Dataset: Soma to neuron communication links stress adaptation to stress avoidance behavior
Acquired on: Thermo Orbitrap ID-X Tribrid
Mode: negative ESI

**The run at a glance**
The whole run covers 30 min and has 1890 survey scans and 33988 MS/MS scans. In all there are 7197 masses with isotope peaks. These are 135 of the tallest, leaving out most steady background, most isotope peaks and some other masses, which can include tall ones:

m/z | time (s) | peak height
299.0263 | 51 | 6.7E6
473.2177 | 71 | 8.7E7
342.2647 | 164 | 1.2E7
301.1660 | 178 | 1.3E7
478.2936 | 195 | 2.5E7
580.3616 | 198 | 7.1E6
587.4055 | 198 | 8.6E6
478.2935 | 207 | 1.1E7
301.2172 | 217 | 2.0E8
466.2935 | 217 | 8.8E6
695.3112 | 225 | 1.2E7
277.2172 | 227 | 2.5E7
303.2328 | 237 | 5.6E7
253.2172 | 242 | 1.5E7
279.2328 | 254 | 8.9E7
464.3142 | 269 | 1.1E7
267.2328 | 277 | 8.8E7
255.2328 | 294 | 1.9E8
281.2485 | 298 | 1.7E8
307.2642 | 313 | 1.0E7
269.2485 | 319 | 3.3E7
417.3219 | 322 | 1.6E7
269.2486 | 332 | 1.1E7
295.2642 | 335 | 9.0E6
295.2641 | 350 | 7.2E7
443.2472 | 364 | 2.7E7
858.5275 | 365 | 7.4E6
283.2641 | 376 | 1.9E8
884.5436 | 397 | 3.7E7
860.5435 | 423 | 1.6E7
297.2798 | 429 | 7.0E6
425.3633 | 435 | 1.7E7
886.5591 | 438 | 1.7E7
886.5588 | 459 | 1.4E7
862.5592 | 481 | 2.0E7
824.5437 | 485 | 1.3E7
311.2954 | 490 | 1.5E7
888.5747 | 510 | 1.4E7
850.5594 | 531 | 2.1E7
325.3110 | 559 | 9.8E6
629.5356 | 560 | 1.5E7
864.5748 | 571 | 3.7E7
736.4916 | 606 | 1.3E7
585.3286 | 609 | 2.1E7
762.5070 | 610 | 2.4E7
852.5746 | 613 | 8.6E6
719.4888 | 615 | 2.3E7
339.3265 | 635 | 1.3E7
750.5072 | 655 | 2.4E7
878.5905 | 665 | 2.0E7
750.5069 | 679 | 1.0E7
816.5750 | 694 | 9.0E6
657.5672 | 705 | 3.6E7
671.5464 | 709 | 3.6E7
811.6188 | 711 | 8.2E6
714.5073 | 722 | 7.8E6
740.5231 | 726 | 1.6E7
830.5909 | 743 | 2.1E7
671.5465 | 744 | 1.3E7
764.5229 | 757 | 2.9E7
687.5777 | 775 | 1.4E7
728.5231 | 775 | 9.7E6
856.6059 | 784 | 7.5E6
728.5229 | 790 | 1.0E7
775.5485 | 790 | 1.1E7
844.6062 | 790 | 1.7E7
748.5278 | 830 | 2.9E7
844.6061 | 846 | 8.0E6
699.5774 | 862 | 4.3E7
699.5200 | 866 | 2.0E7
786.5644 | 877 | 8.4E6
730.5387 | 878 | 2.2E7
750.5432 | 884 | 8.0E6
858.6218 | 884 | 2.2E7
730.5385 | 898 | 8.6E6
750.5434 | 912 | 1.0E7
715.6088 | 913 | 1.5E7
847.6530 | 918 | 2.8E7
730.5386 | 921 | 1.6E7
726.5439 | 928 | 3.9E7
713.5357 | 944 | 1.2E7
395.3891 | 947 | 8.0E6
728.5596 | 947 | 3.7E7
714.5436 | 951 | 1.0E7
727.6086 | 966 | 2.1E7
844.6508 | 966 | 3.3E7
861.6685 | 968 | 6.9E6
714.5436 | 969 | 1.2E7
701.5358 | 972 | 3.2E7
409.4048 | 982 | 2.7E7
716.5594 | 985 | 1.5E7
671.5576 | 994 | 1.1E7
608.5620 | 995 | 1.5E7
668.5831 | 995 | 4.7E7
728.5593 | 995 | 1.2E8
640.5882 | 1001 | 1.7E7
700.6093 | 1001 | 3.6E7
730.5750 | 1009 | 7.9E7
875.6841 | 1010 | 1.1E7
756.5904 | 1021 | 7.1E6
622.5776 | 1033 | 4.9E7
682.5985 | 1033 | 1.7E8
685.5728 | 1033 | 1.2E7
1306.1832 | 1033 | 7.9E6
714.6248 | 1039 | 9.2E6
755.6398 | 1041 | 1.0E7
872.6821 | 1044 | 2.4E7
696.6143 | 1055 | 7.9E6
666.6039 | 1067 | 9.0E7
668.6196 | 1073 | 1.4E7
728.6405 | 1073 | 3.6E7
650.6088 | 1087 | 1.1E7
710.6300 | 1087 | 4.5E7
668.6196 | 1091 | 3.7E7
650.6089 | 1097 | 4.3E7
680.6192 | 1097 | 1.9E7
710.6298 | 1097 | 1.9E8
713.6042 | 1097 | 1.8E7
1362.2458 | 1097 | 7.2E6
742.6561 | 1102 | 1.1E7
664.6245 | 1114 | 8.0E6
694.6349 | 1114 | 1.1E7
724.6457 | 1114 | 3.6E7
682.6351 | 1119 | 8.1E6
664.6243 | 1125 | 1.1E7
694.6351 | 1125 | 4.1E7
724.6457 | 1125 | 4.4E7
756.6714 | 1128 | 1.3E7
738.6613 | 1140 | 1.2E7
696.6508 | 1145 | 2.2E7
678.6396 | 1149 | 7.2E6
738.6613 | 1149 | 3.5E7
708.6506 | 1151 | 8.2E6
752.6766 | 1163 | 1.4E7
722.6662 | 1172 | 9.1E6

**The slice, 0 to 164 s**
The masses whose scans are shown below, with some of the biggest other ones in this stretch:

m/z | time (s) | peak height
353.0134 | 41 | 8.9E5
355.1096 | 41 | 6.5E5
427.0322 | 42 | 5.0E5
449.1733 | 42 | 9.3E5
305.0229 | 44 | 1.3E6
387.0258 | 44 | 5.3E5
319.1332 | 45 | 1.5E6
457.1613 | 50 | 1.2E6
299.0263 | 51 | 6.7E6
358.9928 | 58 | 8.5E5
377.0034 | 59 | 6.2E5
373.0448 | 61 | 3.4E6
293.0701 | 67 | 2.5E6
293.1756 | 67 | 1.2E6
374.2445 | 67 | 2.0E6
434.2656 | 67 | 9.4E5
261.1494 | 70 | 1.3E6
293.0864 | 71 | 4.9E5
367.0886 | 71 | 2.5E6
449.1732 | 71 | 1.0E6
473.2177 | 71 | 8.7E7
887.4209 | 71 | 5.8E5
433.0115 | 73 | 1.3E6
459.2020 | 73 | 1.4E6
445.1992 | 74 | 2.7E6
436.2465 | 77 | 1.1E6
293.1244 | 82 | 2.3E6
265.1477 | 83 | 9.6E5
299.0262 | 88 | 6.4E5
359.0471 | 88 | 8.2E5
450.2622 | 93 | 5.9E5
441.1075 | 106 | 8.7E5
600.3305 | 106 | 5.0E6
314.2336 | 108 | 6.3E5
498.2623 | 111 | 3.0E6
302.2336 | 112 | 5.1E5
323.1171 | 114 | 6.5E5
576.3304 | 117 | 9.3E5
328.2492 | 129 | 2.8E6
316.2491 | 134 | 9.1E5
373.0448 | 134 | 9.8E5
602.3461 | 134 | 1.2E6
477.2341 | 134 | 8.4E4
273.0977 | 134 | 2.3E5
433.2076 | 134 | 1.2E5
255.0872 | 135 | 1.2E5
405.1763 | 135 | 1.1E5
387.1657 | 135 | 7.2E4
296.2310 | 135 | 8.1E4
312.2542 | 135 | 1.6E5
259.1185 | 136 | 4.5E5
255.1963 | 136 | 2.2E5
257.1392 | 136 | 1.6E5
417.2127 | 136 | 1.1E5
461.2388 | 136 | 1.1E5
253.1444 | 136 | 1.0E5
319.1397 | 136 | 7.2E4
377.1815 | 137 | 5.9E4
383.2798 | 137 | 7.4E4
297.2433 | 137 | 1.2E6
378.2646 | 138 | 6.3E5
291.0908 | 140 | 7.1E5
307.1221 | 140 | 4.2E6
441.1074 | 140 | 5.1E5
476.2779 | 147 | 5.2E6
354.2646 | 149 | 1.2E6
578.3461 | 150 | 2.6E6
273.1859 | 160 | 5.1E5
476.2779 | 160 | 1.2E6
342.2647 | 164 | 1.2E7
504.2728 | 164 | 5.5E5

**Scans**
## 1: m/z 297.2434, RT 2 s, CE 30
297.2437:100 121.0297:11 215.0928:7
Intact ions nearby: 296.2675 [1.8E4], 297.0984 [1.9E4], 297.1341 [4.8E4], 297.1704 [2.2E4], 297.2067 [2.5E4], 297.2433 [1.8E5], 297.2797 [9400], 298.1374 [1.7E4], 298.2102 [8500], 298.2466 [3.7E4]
Best ion formula, uncertain: C18H33O3-. A better scan would help confirm this.

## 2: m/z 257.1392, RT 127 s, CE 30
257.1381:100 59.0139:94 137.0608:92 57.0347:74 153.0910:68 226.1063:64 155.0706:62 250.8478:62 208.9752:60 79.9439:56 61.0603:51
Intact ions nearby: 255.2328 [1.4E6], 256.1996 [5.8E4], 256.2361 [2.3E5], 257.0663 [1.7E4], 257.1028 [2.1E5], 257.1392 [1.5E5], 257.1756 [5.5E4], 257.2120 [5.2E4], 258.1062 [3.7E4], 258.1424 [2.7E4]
Assigned ions: 137.0608 C8H9O2-, 59.0139 C2H3O2-, 57.0347 C3H5O-. Best ion formula, uncertain: C13H21O5-. The spectrum may be mixed.

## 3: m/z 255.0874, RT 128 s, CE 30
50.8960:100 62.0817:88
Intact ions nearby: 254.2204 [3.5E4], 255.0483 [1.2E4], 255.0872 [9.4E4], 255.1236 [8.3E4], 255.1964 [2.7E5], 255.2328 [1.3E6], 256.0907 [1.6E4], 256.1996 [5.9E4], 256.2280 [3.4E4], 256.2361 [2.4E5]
Best ion formula, uncertain: C12H15O6-. A better scan would help confirm this. The spectrum may be mixed.

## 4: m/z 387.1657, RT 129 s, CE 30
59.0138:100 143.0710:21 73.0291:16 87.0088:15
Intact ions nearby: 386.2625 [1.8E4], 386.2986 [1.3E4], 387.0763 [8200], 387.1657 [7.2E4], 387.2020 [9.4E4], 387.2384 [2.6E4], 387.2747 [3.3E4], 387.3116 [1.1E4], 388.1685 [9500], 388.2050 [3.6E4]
Peaks explained: 143.0710 C7H11O3-, 87.0088 C3H3O3-, 73.0291 C3H5O2-, 59.0138 C2H3O2-. The ion is C18H27O9-. Estimated probability 0.99.

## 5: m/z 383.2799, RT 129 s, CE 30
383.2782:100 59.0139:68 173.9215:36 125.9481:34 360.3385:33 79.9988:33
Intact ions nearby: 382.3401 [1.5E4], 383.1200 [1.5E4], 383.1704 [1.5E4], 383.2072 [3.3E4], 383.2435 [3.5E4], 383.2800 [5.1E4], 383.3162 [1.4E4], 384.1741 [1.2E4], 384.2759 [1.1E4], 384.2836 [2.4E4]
Best ion formula, uncertain: C22H39O5-. The spectrum may be mixed.

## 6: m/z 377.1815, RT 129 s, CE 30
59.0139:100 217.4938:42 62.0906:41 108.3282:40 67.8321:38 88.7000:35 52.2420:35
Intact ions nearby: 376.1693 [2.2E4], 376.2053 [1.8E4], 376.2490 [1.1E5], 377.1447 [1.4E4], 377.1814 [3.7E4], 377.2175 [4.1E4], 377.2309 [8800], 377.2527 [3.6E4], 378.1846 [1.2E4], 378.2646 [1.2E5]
Best ion formula, uncertain: C17H29O9-. A better scan would help confirm this. Some main peaks are unassigned, so the spectrum may be mixed. The spectrum may be mixed.

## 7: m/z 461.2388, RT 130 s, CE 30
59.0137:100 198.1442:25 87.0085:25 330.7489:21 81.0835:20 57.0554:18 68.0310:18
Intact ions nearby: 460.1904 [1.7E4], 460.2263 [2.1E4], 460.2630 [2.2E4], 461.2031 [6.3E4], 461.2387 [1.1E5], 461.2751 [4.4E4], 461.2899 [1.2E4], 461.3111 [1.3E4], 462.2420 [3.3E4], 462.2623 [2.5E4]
Fragment formulas: 87.0085 C3H3O3-, 59.0137 C2H3O2-. Best ion formula, uncertain: C22H37O10-. Estimated probability 0.58. The spectrum may be mixed.

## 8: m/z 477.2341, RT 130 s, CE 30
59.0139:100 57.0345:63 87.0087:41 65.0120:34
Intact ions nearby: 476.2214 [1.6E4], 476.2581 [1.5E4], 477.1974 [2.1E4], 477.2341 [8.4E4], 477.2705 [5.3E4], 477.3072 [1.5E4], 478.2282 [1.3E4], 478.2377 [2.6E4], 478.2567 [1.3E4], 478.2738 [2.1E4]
Assigned ions: 87.0087 C3H3O3-, 59.0139 C2H3O2-, 57.0345 C3H5O-. Best ion formula, uncertain: C22H37O11-. Estimated probability 0.61. The spectrum may be mixed.

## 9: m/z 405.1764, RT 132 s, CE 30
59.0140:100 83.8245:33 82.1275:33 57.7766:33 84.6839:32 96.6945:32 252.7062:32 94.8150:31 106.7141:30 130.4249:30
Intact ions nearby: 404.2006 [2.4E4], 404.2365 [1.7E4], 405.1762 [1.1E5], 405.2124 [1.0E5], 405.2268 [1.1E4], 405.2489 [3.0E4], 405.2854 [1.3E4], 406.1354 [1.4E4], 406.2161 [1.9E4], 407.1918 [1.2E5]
Best ion formula, uncertain: C18H29O10-. A better scan would help confirm this. Some main peaks are unassigned, so the spectrum may be mixed. The spectrum may be mixed.

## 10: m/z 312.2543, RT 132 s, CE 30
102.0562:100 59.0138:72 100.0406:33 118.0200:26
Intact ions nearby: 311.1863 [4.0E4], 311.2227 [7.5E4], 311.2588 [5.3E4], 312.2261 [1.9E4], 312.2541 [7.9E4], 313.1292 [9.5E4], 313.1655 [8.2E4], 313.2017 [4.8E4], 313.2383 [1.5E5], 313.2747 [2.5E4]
Fragments: 102.0562 C4H8NO2-, 100.0406 C4H6NO2-, 59.0138 C2H3O2-. Best ion formula, uncertain: C18H34NO3-. Estimated probability 0.66.

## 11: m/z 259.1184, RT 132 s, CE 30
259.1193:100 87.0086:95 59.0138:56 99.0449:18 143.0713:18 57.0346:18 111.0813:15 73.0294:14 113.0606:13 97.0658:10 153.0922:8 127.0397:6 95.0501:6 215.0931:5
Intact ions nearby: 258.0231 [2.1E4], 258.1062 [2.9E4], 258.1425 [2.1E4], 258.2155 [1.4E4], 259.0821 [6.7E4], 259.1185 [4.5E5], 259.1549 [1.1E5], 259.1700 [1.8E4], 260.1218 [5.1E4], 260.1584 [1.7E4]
Fragments: 143.0713 C7H11O3-, 111.0813 C7H11O-, 99.0449 C5H7O2-, 87.0086 C3H3O3-, 59.0138 C2H3O2-, 57.0346 C3H5O-. The ion is C12H19O6-. Estimated probability 0.99.

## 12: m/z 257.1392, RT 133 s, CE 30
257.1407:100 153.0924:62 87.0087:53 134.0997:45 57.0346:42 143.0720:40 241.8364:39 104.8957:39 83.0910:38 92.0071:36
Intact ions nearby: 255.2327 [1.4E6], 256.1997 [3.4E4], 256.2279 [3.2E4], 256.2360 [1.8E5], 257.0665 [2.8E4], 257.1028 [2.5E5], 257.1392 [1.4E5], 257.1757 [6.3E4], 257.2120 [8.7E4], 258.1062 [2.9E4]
Peaks explained: 153.0924 C9H13O2-, 87.0087 C3H3O3-, 57.0346 C3H5O-. Best ion formula, uncertain: C13H21O5-. Estimated probability 0.76. The spectrum may be mixed.

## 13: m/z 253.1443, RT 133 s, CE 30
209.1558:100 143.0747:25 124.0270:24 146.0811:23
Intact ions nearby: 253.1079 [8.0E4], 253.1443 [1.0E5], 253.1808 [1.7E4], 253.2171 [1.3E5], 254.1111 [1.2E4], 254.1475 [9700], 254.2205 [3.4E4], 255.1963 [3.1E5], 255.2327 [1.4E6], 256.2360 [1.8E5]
Mass differences fit CO2 to 209.1558. The ion is C14H21O4-. A better scan would help confirm this. The spectrum may be mixed.

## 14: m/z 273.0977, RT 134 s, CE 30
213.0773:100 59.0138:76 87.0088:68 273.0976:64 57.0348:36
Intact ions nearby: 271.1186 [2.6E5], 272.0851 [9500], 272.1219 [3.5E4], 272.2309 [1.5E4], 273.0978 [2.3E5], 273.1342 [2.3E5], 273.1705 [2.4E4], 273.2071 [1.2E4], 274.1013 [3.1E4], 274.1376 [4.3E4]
Assigned ions: 213.0773 C10H13O5-, 59.0138 C2H3O2-. The ion is C12H17O7-. Estimated probability 0.99.

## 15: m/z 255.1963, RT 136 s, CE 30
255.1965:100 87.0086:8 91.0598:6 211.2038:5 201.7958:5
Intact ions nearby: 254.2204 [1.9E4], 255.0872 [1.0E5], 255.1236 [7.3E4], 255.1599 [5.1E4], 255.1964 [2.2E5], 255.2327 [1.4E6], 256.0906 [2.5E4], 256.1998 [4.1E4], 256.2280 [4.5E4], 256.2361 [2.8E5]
Best ion formula, uncertain: C15H27O3-. The spectrum may be mixed.

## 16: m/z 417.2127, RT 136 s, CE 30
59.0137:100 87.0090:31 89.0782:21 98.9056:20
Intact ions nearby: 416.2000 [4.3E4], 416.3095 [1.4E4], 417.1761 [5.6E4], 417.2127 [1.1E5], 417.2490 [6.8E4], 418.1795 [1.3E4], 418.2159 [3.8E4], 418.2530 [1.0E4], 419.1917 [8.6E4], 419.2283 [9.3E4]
The ion is C20H33O9-. A better scan would help confirm this. Estimated probability 0.95. The spectrum may be mixed.

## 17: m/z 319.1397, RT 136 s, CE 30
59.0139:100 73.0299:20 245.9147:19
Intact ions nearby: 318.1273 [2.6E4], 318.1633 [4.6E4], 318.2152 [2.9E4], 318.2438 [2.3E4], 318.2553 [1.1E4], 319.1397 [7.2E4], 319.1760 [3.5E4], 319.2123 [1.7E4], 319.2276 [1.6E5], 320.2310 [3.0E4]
Fragment formulas: 73.0299 C3H5O2-, 59.0139 C2H3O2-. The ion is C14H23O8-. Estimated probability 0.92.

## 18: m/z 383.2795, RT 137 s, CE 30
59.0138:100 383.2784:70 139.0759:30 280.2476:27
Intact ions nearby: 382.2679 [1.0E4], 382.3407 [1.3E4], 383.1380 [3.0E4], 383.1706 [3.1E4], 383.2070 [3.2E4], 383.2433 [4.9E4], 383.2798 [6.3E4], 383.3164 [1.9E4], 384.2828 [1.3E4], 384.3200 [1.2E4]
Fragment formulas: 139.0759 C8H11O2-, 59.0138 C2H3O2-. Best ion formula, uncertain: C22H39O5-. Estimated probability 0.85. The spectrum may be mixed.

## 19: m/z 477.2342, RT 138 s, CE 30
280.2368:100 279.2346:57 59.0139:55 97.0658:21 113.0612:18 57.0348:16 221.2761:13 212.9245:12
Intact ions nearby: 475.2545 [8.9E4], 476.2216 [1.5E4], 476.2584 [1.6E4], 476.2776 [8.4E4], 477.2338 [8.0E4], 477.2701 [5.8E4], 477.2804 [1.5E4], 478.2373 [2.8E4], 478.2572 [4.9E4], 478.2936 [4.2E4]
Best ion formula, uncertain: C22H37O11-. A better scan would help confirm this.

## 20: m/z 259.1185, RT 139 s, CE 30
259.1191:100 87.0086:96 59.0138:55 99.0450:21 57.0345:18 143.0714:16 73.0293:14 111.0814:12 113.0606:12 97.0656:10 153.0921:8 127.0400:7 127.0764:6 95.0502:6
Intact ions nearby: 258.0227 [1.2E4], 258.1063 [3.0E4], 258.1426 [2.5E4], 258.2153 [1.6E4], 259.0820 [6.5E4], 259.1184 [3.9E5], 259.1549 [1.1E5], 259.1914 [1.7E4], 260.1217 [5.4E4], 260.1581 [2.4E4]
Fragments: 87.0086 C3H3O3-, 59.0138 C2H3O2-. The ion is C12H19O6-. Estimated probability 1.00.

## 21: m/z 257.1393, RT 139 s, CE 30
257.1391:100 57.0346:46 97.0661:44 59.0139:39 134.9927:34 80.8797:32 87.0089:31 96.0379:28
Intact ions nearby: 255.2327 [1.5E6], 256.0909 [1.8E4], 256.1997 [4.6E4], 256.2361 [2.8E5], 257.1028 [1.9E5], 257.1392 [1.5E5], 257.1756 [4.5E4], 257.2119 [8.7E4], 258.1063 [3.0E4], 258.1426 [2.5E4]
Best ion formula, uncertain: C13H21O5-. Estimated probability 0.50. The spectrum may be mixed.

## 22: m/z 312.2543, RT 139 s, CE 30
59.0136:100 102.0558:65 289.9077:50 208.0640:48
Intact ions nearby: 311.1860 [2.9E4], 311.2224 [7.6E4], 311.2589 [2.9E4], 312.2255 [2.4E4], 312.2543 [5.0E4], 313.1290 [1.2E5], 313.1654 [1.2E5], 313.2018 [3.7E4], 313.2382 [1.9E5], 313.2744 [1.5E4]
Fragments: 102.0558 C4H8NO2-, 59.0136 C2H3O2-. Best ion formula, uncertain: C18H34NO3-. Estimated probability 0.72.
Possible structures for C18H35NO3 [M-H]- (probability): GABA-C14:0, CCCCCCCCCCCCCC(=O)NCCCC(=O)O (0.17); none of these (0.83)

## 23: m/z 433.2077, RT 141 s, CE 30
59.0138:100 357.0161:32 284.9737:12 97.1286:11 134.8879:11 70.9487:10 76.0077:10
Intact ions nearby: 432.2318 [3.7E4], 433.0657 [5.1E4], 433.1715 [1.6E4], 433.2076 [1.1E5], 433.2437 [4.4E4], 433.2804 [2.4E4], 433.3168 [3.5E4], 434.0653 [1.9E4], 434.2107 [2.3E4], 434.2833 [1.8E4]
Best ion formula, uncertain: C20H33O10-. A better scan would help confirm this. Estimated probability 0.87. The spectrum may be mixed.

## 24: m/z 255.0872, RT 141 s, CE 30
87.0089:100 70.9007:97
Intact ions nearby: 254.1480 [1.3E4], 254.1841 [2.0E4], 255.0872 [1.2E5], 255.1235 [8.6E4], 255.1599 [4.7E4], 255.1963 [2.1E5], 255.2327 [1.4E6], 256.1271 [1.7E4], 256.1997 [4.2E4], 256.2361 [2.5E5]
Likely formula C12H16O6 ([M-H]-, ion C12H15O6-). A better scan would help confirm this. Estimated probability 0.74. The spectrum may be mixed.

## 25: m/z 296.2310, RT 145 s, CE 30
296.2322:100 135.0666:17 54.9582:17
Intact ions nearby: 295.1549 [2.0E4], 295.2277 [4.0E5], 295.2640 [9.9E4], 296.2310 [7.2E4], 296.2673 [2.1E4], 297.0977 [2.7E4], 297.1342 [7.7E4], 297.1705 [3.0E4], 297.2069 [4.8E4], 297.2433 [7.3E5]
The ion is C18H31O3-. The selected precursor is its M+1 isotope peak.

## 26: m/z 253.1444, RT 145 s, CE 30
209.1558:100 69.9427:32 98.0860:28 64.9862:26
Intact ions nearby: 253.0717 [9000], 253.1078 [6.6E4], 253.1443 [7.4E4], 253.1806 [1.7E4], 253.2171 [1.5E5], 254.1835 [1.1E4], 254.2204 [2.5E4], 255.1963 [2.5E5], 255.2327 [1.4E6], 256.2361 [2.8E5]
Mass differences fit CO2 to 209.1558. The ion is C14H21O4-. A better scan would help confirm this. The spectrum may be mixed.

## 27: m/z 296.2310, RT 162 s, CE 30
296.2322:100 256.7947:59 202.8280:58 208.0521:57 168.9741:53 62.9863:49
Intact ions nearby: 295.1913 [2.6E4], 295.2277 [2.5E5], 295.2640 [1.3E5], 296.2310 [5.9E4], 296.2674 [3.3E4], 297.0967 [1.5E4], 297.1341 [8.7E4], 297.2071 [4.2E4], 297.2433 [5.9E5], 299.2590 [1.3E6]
The ion is C18H31O3-. The selected precursor is its M+1 isotope peak.

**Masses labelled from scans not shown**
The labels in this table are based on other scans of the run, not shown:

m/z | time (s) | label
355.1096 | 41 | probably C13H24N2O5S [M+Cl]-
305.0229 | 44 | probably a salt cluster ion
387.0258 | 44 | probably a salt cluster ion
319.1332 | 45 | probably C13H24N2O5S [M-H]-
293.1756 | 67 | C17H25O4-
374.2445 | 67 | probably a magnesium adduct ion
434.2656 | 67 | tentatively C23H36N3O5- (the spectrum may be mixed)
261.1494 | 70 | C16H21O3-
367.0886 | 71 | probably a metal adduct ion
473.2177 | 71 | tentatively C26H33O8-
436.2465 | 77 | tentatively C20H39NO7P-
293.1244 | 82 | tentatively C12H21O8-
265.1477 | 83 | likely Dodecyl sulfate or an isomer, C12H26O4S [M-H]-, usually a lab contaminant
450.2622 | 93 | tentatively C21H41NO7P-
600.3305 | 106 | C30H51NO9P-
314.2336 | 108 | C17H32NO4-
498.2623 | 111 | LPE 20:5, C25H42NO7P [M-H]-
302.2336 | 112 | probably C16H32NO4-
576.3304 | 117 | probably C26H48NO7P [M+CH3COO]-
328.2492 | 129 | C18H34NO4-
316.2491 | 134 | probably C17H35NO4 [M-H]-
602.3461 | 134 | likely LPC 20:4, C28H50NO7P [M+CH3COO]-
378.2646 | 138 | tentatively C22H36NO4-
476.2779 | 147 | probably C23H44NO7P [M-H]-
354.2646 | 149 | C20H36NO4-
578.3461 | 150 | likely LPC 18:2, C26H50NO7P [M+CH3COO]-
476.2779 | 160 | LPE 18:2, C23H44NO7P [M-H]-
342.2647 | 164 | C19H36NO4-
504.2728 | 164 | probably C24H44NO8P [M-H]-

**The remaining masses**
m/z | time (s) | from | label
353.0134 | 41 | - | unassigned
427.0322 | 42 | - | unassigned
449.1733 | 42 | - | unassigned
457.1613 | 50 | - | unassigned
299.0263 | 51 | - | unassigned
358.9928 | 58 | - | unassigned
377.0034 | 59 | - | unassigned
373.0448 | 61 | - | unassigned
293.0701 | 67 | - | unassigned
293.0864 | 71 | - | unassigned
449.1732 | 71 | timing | probably [M+Cl]- of the molecule that gives 473.2177 (tentatively C24H30O6)
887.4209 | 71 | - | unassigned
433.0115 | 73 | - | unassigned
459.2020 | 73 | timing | probably [M+HCOO]- of the molecule that gives 473.2177 (tentatively C24H30O6)
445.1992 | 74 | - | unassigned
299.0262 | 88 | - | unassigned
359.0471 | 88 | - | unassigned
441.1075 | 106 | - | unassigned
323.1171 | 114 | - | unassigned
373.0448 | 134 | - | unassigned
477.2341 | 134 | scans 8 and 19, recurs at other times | tentatively C22H37O11- (the spectrum may be mixed) (perhaps background, or a peak's tail)
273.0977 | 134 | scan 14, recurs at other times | C12H17O7- (perhaps background, or a peak's tail)
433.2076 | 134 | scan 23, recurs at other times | tentatively C20H33O10- (the spectrum may be mixed) (perhaps background, or a peak's tail)
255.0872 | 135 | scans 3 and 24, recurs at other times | probably C12H16O6 [M-H]- (the spectrum may be mixed) (perhaps background, or a peak's tail)
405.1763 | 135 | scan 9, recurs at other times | tentatively C18H29O10- (the spectrum may be mixed) (perhaps background, or a peak's tail)
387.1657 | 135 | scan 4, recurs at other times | C18H27O9- (perhaps background, or a peak's tail)
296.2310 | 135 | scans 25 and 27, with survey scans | probably an isotope peak of 295.2277
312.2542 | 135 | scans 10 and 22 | tentatively C18H34NO3-
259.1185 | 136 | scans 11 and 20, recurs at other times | C12H19O6- (perhaps background, or a peak's tail)
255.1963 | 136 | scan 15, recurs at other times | tentatively C15H27O3- (the spectrum may be mixed) (perhaps background, or a peak's tail)
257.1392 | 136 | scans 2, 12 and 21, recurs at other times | tentatively C13H21O5- (the spectrum may be mixed) (perhaps background, or a peak's tail)
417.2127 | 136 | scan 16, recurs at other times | probably C20H33O9- (the spectrum may be mixed) (perhaps background, or a peak's tail)
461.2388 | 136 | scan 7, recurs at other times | tentatively C22H37O10- (the spectrum may be mixed) (perhaps background, or a peak's tail)
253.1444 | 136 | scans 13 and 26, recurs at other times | probably C14H21O4- (the spectrum may be mixed) (perhaps background, or a peak's tail)
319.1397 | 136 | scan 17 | C14H23O8-
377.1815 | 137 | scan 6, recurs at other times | tentatively C17H29O9- (the spectrum may be mixed) (perhaps background, or a peak's tail)
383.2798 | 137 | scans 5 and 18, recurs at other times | tentatively C22H39O5- (the spectrum may be mixed) (perhaps background, or a peak's tail)
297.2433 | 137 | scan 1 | tentatively C18H33O3-
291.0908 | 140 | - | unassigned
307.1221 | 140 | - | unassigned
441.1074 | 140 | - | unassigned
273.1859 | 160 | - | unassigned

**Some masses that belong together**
- At 71 s, 3 masses probably come from one molecule, C24H30O6: 473.2177 [M+CH3COO]-, 459.2020 [M+HCOO]- and 449.1732 [M+Cl]-.